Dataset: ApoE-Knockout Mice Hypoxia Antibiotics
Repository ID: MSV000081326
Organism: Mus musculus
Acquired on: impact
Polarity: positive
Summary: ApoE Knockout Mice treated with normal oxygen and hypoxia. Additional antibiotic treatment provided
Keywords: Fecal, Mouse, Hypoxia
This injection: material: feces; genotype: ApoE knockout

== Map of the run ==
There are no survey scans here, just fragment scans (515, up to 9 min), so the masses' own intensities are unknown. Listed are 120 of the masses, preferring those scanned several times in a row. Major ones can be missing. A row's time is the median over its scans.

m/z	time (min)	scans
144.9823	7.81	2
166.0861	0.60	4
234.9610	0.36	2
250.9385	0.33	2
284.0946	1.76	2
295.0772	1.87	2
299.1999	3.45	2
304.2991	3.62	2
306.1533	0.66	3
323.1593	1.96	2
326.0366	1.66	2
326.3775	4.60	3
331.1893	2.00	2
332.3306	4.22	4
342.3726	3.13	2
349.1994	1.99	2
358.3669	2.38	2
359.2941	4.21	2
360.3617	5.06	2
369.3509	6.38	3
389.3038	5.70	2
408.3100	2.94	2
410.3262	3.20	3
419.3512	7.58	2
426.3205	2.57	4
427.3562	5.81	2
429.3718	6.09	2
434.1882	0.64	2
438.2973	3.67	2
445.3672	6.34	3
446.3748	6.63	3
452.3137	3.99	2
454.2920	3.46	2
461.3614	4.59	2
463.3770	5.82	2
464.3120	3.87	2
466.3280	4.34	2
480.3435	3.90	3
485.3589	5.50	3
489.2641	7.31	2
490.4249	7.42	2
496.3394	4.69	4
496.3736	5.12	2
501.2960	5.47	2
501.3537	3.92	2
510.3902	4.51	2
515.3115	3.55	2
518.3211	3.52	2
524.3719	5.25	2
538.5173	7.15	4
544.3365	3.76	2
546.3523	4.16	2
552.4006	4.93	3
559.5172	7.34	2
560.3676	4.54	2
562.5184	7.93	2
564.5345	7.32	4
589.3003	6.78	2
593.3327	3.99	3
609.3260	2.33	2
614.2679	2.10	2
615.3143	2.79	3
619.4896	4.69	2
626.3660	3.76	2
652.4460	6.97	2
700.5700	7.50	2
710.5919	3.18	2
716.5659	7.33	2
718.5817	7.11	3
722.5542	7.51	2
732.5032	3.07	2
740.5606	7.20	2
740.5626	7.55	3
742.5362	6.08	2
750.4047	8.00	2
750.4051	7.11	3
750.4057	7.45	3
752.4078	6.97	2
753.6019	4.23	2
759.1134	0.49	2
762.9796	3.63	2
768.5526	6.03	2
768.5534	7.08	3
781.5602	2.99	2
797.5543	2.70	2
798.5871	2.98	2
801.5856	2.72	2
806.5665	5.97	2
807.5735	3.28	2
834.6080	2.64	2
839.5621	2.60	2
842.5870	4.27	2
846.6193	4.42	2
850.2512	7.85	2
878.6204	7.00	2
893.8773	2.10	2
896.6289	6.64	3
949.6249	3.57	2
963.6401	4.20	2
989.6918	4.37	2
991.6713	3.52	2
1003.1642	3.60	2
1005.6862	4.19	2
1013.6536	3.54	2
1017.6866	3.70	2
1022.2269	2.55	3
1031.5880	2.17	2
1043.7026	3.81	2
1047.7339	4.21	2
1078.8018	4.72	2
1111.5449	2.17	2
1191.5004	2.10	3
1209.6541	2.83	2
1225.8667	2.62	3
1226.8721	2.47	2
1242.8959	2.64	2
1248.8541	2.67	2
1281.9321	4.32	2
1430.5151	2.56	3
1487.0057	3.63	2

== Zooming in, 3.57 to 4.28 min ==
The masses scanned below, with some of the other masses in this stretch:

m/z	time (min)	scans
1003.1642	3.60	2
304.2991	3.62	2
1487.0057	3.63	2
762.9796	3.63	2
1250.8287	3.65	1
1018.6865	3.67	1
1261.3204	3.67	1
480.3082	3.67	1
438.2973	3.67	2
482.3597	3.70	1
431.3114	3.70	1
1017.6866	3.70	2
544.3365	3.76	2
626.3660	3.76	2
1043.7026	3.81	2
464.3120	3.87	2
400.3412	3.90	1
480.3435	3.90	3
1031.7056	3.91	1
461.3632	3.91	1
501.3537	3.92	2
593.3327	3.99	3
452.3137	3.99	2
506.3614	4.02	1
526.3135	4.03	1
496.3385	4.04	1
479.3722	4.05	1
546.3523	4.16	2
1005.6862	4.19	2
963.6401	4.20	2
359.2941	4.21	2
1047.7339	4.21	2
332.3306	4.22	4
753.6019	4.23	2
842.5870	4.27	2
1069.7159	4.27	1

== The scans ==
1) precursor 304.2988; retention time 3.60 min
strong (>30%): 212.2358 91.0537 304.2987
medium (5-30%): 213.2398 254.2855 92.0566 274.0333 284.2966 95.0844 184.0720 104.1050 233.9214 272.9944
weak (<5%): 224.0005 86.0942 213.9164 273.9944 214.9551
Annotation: Composition C21H38N+; not identified further. A better scan would help confirm this. (p = 0.97).
Fragment ions: 91.0537 = C7H7+ | 95.0844 = C7H11+ | 212.2358 = C14H30N+ loss of C7H8 | 304.2987 = C21H38N+ precursor

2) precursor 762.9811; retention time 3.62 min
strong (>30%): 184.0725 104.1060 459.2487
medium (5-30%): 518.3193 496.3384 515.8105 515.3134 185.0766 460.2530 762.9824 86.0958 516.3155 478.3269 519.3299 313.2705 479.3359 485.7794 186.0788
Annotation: By mass alone: 104.1060 C5H14NO+, 86.0958 C5H12N+. Often a marker: 104.1060 (choline); isomers are possible. No formula scored well. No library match.

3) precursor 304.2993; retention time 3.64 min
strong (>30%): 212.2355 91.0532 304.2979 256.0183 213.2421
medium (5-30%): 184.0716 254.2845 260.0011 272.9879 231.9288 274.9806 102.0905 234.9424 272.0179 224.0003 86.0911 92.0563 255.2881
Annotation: Tentatively Benzododecinium, CCCCCCCCCCCC[N+](C)(C)Cc1ccccc1 or a related isomer (C21H38N, [M]+).

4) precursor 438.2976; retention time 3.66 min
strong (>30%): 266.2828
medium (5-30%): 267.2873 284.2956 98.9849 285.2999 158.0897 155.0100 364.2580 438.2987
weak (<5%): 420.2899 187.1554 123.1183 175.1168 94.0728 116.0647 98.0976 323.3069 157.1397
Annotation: Probably LPE O-16:1, C21H44NO6P, as [M+H]+. A better scan would help confirm this. (p = 0.71).
Fragment ions: 155.0100 = C3H8O5P+ | 266.2828 = C18H36N+ loss of C3H9O6P | 438.2987 = C21H45NO6P+ precursor

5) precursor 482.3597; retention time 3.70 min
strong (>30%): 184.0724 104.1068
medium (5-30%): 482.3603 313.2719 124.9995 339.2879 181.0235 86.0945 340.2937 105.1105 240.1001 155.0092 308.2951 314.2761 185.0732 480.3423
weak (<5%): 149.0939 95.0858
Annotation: Probably LPC O-16:0, C24H52NO6P, as [M+H]+. (p = 0.73).
Fragment ions: 104.1068 = C5H14NO+ | 124.9995 = C2H6O4P+ | 155.0092 = C3H8O5P+ | 184.0724 = C5H15NO4P+ | 313.2719 = C19H37O3+ | 339.2879 = C21H39O3+ | 482.3603 = C24H53NO6P+ precursor

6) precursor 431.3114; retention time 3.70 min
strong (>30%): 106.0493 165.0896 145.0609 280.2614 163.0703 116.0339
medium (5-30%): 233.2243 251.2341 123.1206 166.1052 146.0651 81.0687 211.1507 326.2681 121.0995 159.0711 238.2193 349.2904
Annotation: Likely formula C22H42N2O6 ([M+H]+, ion C22H43N2O6+). A better scan would help confirm this. (p = 0.91).
Fragment ions: 81.0687 = C6H9+ | 106.0493 = C3H8NO3+ | 116.0339 = C4H6NO3+ | 145.0609 = C5H9N2O3+ | 163.0703 = C5H11N2O4+ | 165.0896 = C10H13O2+ | 280.2614 = C18H34NO+ loss of C4H9NO5 | 326.2681 = C19H36NO3+ loss of C3H7NO3

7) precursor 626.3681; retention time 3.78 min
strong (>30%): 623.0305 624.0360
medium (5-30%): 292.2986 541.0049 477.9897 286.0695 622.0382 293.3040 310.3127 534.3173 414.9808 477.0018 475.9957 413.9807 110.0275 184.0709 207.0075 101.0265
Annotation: No formula scored well. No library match.

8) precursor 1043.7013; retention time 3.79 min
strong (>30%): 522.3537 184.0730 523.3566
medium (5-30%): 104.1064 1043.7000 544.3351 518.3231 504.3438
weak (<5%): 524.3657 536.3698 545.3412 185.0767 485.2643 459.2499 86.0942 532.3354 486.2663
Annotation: Composition C52H105N2O14P2+; not identified further. Much of the strong signal is not assigned to this ion.

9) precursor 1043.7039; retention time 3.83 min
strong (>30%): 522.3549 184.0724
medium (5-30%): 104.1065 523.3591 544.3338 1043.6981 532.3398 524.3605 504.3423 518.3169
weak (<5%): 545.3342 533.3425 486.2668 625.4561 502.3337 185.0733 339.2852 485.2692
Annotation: Composition C52H105N2O14P2+; not identified further. Much of the strong signal is not assigned to this ion.

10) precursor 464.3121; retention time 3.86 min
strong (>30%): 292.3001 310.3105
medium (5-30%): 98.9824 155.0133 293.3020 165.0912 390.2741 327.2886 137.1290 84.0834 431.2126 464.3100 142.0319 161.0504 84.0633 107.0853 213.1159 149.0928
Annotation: Composition C23H47NO6P+; not identified further.

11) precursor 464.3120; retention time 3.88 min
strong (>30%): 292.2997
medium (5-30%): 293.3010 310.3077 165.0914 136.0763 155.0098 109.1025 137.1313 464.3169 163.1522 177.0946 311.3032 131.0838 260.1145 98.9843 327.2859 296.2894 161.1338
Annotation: Probably LPE O-18:2, C23H46NO6P, as [M+H]+. (p = 0.76).
Fragment ions: 98.9843 = H4O4P+ | 137.1313 = C10H17+ | 155.0098 = C3H8O5P+ | 292.2997 = C20H38N+ loss of C3H9O6P | 464.3169 = C23H47NO6P+ precursor

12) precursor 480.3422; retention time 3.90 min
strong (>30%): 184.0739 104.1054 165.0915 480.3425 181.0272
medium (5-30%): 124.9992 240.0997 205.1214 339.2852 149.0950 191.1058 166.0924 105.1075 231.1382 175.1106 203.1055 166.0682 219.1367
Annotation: Composition C24H51NO6P+; not identified further. A better scan would help confirm this.

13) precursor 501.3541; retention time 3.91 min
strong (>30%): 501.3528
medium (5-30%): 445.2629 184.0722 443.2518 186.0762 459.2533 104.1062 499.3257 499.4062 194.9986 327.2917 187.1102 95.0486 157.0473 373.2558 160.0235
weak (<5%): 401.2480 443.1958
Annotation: By mass alone: 104.1062 C5H14NO+, 95.0486 C6H7O+. Often a marker: 104.1062 (choline); isomers are possible. No formula scored well. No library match.

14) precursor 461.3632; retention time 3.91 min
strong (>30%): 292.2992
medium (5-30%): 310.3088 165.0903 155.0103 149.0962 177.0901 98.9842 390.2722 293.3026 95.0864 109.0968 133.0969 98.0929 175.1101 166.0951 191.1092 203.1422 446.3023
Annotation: Ion formula probably C29H49O4+. A better scan would help confirm this.

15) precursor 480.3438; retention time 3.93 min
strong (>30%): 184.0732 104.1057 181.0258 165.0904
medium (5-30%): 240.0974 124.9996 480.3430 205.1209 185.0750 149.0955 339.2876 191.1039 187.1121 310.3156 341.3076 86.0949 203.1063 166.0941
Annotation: Likely formula C24H50NO6P ([M+H]+, ion C24H51NO6P+). (p = 0.81).
Fragment ions: 104.1057 = C5H14NO+ | 124.9996 = C2H6O4P+ | 149.0955 = C10H13O+ | 165.0904 = C10H13O2+ | 181.0258 = C5H10O5P+ | 184.0732 = C5H15NO4P+ | 203.1063 = C13H15O2+ | 205.1209 = C13H17O2+ | 339.2876 = C21H39O3+ | 480.3430 = C24H51NO6P+ precursor

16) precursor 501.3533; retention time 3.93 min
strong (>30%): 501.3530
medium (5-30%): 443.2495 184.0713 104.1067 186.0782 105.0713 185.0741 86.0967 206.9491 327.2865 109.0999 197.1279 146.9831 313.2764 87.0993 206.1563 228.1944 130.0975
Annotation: By mass alone: 104.1067 C5H14NO+, 86.0967 C5H12N+. Often a marker: 104.1067 (choline); isomers are possible. No formula scored well. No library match.

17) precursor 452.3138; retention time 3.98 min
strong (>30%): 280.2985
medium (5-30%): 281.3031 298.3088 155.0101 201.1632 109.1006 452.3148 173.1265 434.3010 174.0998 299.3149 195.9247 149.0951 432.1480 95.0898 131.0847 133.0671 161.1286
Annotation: Ion formula probably C22H47NO6P+. A better scan would help confirm this. (p = 0.85).
Fragment ions: 109.1006 = C8H13+ | 131.0847 = C10H11+ | 149.0951 = C10H13O+ | 155.0101 = C3H8O5P+ | 201.1632 = C15H21+ | 280.2985 = C19H38N+ loss of C3H9O6P | 298.3088 = C19H40NO+ loss of C3H7O5P | 434.3010 = C22H45NO5P+ loss of H2O | 452.3148 = C22H47NO6P+ precursor

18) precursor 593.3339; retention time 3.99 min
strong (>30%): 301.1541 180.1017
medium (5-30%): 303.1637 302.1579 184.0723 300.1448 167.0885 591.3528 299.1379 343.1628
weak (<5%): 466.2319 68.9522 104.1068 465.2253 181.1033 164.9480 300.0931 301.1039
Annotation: Likely formula C33H44N4O6 ([M+H]+, ion C33H45N4O6+). (p = 0.90). Likely class: Tetrapyrroles and derivatives. A better scan would help confirm this.
Ranked candidates for C33H44N4O6 [M+H]+: 0.27 CCC1=C(C)C(Cc2[nH]c(Cc3[nH]c(CC4NC(=O)C(C)C4CC)c(C)c3CCC(=O)O)c(CCC(=O)O)c2C)=NC1=O | 0.05 CCC1=C(C)C(Cc2[nH]c(Cc3[nH]c(CC4NC(=O)C(CC)=C4C)c(C)c3CCC(=O)O)c(CCC(=O)O)c2C)NC1=O | 0.68 other
Fragment ions: 180.1017 = C10H14NO2+ | 299.1379 = C17H19N2O3+ | 301.1541 = C17H21N2O3+ | 303.1637 = C12H23N4O5+ | 343.1628 = C19H23N2O4+ | 466.2319 = C26H32N3O5+ loss of C7H13NO

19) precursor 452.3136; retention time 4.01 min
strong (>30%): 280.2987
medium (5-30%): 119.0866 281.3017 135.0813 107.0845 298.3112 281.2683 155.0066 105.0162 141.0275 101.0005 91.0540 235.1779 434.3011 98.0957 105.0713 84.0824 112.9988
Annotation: Ion formula probably C22H47NO6P+.

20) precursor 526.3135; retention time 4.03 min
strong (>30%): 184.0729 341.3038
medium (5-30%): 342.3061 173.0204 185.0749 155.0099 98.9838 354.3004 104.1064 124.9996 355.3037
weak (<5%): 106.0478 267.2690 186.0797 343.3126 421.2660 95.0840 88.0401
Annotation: Tentatively the lipid LPS 18:0 (C24H48NO9P, [M+H]+). (p = 0.57).
Fragment ions: 98.9838 = H4O4P+ | 104.1064 = C5H14NO+ | 124.9996 = C2H6O4P+ | 155.0099 = C3H8O5P+ | 173.0204 = C3H10O6P+ | 184.0729 = C5H15NO4P+ | 341.3038 = C21H41O3+ loss of C3H8NO6P

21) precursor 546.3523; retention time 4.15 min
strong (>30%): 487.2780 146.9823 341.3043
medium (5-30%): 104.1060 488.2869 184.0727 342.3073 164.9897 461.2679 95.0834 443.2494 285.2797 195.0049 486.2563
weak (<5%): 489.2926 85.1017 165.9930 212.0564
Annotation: Tentatively the lipid LPC 18:0 (C26H54NO7P, [M+Na]+). (p = 0.51).
Fragment ions: 85.1017 = C6H13+ | 104.1060 = C5H14NO+ | 341.3043 = C21H41O3+ | 487.2780 = C23H45NaO7P+ loss of C3H9N

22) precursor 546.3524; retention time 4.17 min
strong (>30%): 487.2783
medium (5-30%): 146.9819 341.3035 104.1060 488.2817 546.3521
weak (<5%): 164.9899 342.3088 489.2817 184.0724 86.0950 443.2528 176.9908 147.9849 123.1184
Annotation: Tentatively the lipid LPC 18:0 (C26H54NO7P, [M+Na]+). (p = 0.54).
Fragment ions: 104.1060 = C5H14NO+ | 146.9819 = C2H5NaO4P+ | 341.3035 = C21H41O3+ | 487.2783 = C23H45NaO7P+ loss of C3H9N | 546.3521 = C26H54NNaO7P+ precursor

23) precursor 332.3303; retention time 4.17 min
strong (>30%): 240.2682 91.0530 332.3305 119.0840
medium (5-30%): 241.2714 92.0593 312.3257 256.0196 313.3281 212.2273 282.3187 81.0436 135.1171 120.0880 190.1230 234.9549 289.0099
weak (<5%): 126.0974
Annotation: Tentatively Benzyl-dimethyl-tetradecylammonium, CCCCCCCCCCCCCC[N+](C)(C)Cc1ccccc1 or a related isomer (C23H42N, [M]+). A better scan would help confirm this. (p = 0.54).
Fragment ions: 91.0530 = C7H7+ | 135.1171 = C10H15+ loss of C13H27N | 240.2682 = C16H34N+ loss of C7H8 | 332.3305 = C23H42N+ precursor

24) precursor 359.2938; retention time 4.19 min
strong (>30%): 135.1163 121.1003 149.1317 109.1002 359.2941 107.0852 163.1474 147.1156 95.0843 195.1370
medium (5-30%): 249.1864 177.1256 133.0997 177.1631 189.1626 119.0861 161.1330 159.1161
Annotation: Tentatively Lithocholic acid, CC(CCC(=O)O)C1CCC2C3CCC4CC(O)CCC4(C)C3CCC12C (C24H40O3, [M+H-H2O]+). (p = 0.59).
Ranked candidates for C24H40O3 [M+H-H2O]+: 0.59 Lithocholic acid, CC(CCC(=O)O)C1CCC2C3CCC4CC(O)CCC4(C)C3CCC12C | 0.04 CC(CCC(=O)O)C1CCC2C3CCC4CCCC(O)C4(C)C3CCC12C | 0.03 7alpha-Hydroxy-5beta-cholan-24-oic Acid, CC(CCC(=O)O)C1CCC2C3C(O)CC4CCCCC4(C)C3CCC12C | 0.34 other
Fragment ions: 95.0843 = C7H11+ | 107.0852 = C8H11+ | 109.1002 = C8H13+ | 121.1003 = C9H13+ | 133.0997 = C10H13+ | 135.1163 = C10H15+ | 147.1156 = C11H15+ | 149.1317 = C11H17+ | 159.1161 = C12H15+ | 163.1474 = C12H19+ loss of C12H20O2 | 177.1631 = C13H21+ loss of C11H18O2 | 189.1626 = C14H21+ loss of C10H18O2 | 195.1370 = C12H19O2+ loss of C12H20 | 359.2941 = C24H39O2+ precursor

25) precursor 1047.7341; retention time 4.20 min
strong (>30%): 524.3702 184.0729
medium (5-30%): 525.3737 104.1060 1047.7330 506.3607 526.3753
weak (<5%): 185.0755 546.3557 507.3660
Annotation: Appears at about the same time as scan 21, and together they fit one molecule, C26H54NO7P, as [M+Na]+ there and [2M+H]+ here. That would make the ion C52H109N2O14P2+.

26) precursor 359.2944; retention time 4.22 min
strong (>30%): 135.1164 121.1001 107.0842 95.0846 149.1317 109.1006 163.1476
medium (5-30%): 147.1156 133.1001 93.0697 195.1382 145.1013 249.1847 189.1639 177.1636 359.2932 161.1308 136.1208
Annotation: Tentatively Lithocholic acid, CC(CCC(=O)O)C1CCC2C3CCC4CC(O)CCC4(C)C3CCC12C (C24H40O3, [M+H-H2O]+). (p = 0.59). Likely class: Steroids and steroid derivatives.
Ranked candidates for C24H40O3 [M+H-H2O]+: 0.59 Lithocholic acid, CC(CCC(=O)O)C1CCC2C3CCC4CC(O)CCC4(C)C3CCC12C | 0.04 CC(CCC(=O)O)C1CCC2C3CCC4CCCC(O)C4(C)C3CCC12C | 0.03 7alpha-Hydroxy-5beta-cholan-24-oic Acid, CC(CCC(=O)O)C1CCC2C3C(O)CC4CCCCC4(C)C3CCC12C | 0.34 other
Fragment ions: 93.0697 = C7H9+ | 95.0846 = C7H11+ | 107.0842 = C8H11+ | 109.1006 = C8H13+ | 121.1001 = C9H13+ | 133.1001 = C10H13+ | 135.1164 = C10H15+ | 145.1013 = C11H13+ | 147.1156 = C11H15+ | 149.1317 = C11H17+ | 161.1308 = C12H17+ loss of C12H22O2 | 163.1476 = C12H19+ loss of C12H20O2 | 177.1636 = C13H21+ loss of C11H18O2 | 189.1639 = C14H21+ loss of C10H18O2 | 249.1847 = C16H25O2+ loss of C8H14 | 359.2932 = C24H39O2+ precursor

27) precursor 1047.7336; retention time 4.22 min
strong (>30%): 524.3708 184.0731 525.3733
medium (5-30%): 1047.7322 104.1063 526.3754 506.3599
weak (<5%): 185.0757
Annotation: Comes out with scan 21, and together they fit one molecule, C26H54NO7P, as [M+Na]+ there and [2M+H]+ here. The ion is then C52H109N2O14P2+.

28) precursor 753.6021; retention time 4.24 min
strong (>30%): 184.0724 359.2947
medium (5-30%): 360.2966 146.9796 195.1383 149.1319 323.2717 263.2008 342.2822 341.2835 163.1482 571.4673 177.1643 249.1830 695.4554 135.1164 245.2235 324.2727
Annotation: Appears at about the same time as scan 24, and together they fit one molecule, C24H40O3, as [M+H-H2O]+ there and [2M+H]+ here. Going by this scan only: By mass alone: 149.1319 C11H17+, 135.1164 C10H15+. No formula scored well. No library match.

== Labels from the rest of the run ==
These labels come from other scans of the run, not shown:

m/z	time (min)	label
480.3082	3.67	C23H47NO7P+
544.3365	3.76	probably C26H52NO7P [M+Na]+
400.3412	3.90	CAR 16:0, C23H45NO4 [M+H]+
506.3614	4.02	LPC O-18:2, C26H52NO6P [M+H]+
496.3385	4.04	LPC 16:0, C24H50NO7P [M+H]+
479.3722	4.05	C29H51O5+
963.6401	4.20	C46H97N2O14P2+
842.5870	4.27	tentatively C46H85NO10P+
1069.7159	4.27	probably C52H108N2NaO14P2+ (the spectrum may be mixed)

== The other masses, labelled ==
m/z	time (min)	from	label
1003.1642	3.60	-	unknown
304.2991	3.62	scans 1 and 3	tentatively Benzododecinium or an isomer, C21H38N [M]+, usually a lab contaminant
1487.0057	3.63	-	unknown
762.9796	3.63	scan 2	unknown
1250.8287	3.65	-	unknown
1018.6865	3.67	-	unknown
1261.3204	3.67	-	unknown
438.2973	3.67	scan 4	likely LPE O-16:1, C21H44NO6P [M+H]+
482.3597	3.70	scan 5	likely LPC O-16:0, C24H52NO6P [M+H]+
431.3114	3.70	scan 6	probably C22H42N2O6 [M+H]+
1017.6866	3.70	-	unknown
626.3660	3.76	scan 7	unknown
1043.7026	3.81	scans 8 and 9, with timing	probably [2M+H]+ of the molecule that gives 544.3365 (C26H52NO7P)
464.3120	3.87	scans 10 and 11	likely LPE O-18:2, C23H46NO6P [M+H]+
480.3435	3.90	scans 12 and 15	probably C24H50NO6P [M+H]+
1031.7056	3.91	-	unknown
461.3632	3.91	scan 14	tentatively C29H49O4+
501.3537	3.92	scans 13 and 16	unknown
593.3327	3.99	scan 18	probably C33H44N4O6 [M+H]+
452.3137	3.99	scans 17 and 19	tentatively C22H47NO6P+
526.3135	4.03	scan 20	tentatively LPS 18:0, C24H48NO9P [M+H]+
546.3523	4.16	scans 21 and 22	tentatively LPC 18:0, C26H54NO7P [M+Na]+
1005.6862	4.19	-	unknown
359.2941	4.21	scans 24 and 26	tentatively Lithocholic acid, C24H40O3 [M+H-H2O]+
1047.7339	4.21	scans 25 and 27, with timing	probably [2M+H]+ of the molecule that gives 546.3523 (tentatively LPC 18:0)
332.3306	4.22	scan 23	tentatively Benzyl-dimethyl-tetradecylammonium or an isomer, C23H42N [M]+, usually a lab contaminant
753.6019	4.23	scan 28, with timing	probably [2M+H]+ of the molecule that gives 359.2941 (tentatively Lithocholic acid)

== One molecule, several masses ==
- At 3.76 min, 2 masses probably come from one molecule, C26H52NO7P: 544.3365 [M+Na]+ and 1043.7026 [2M+H]+.
- At 4.16 min, 2 masses probably come from one molecule, tentatively LPC 18:0 (C26H54NO7P): 546.3523 [M+Na]+ and 1047.7339 [2M+H]+.
- At 4.21 min, 2 masses probably come from one molecule, tentatively Lithocholic acid (C24H40O3): 359.2941 [M+H-H2O]+ and 753.6019 [2M+H]+.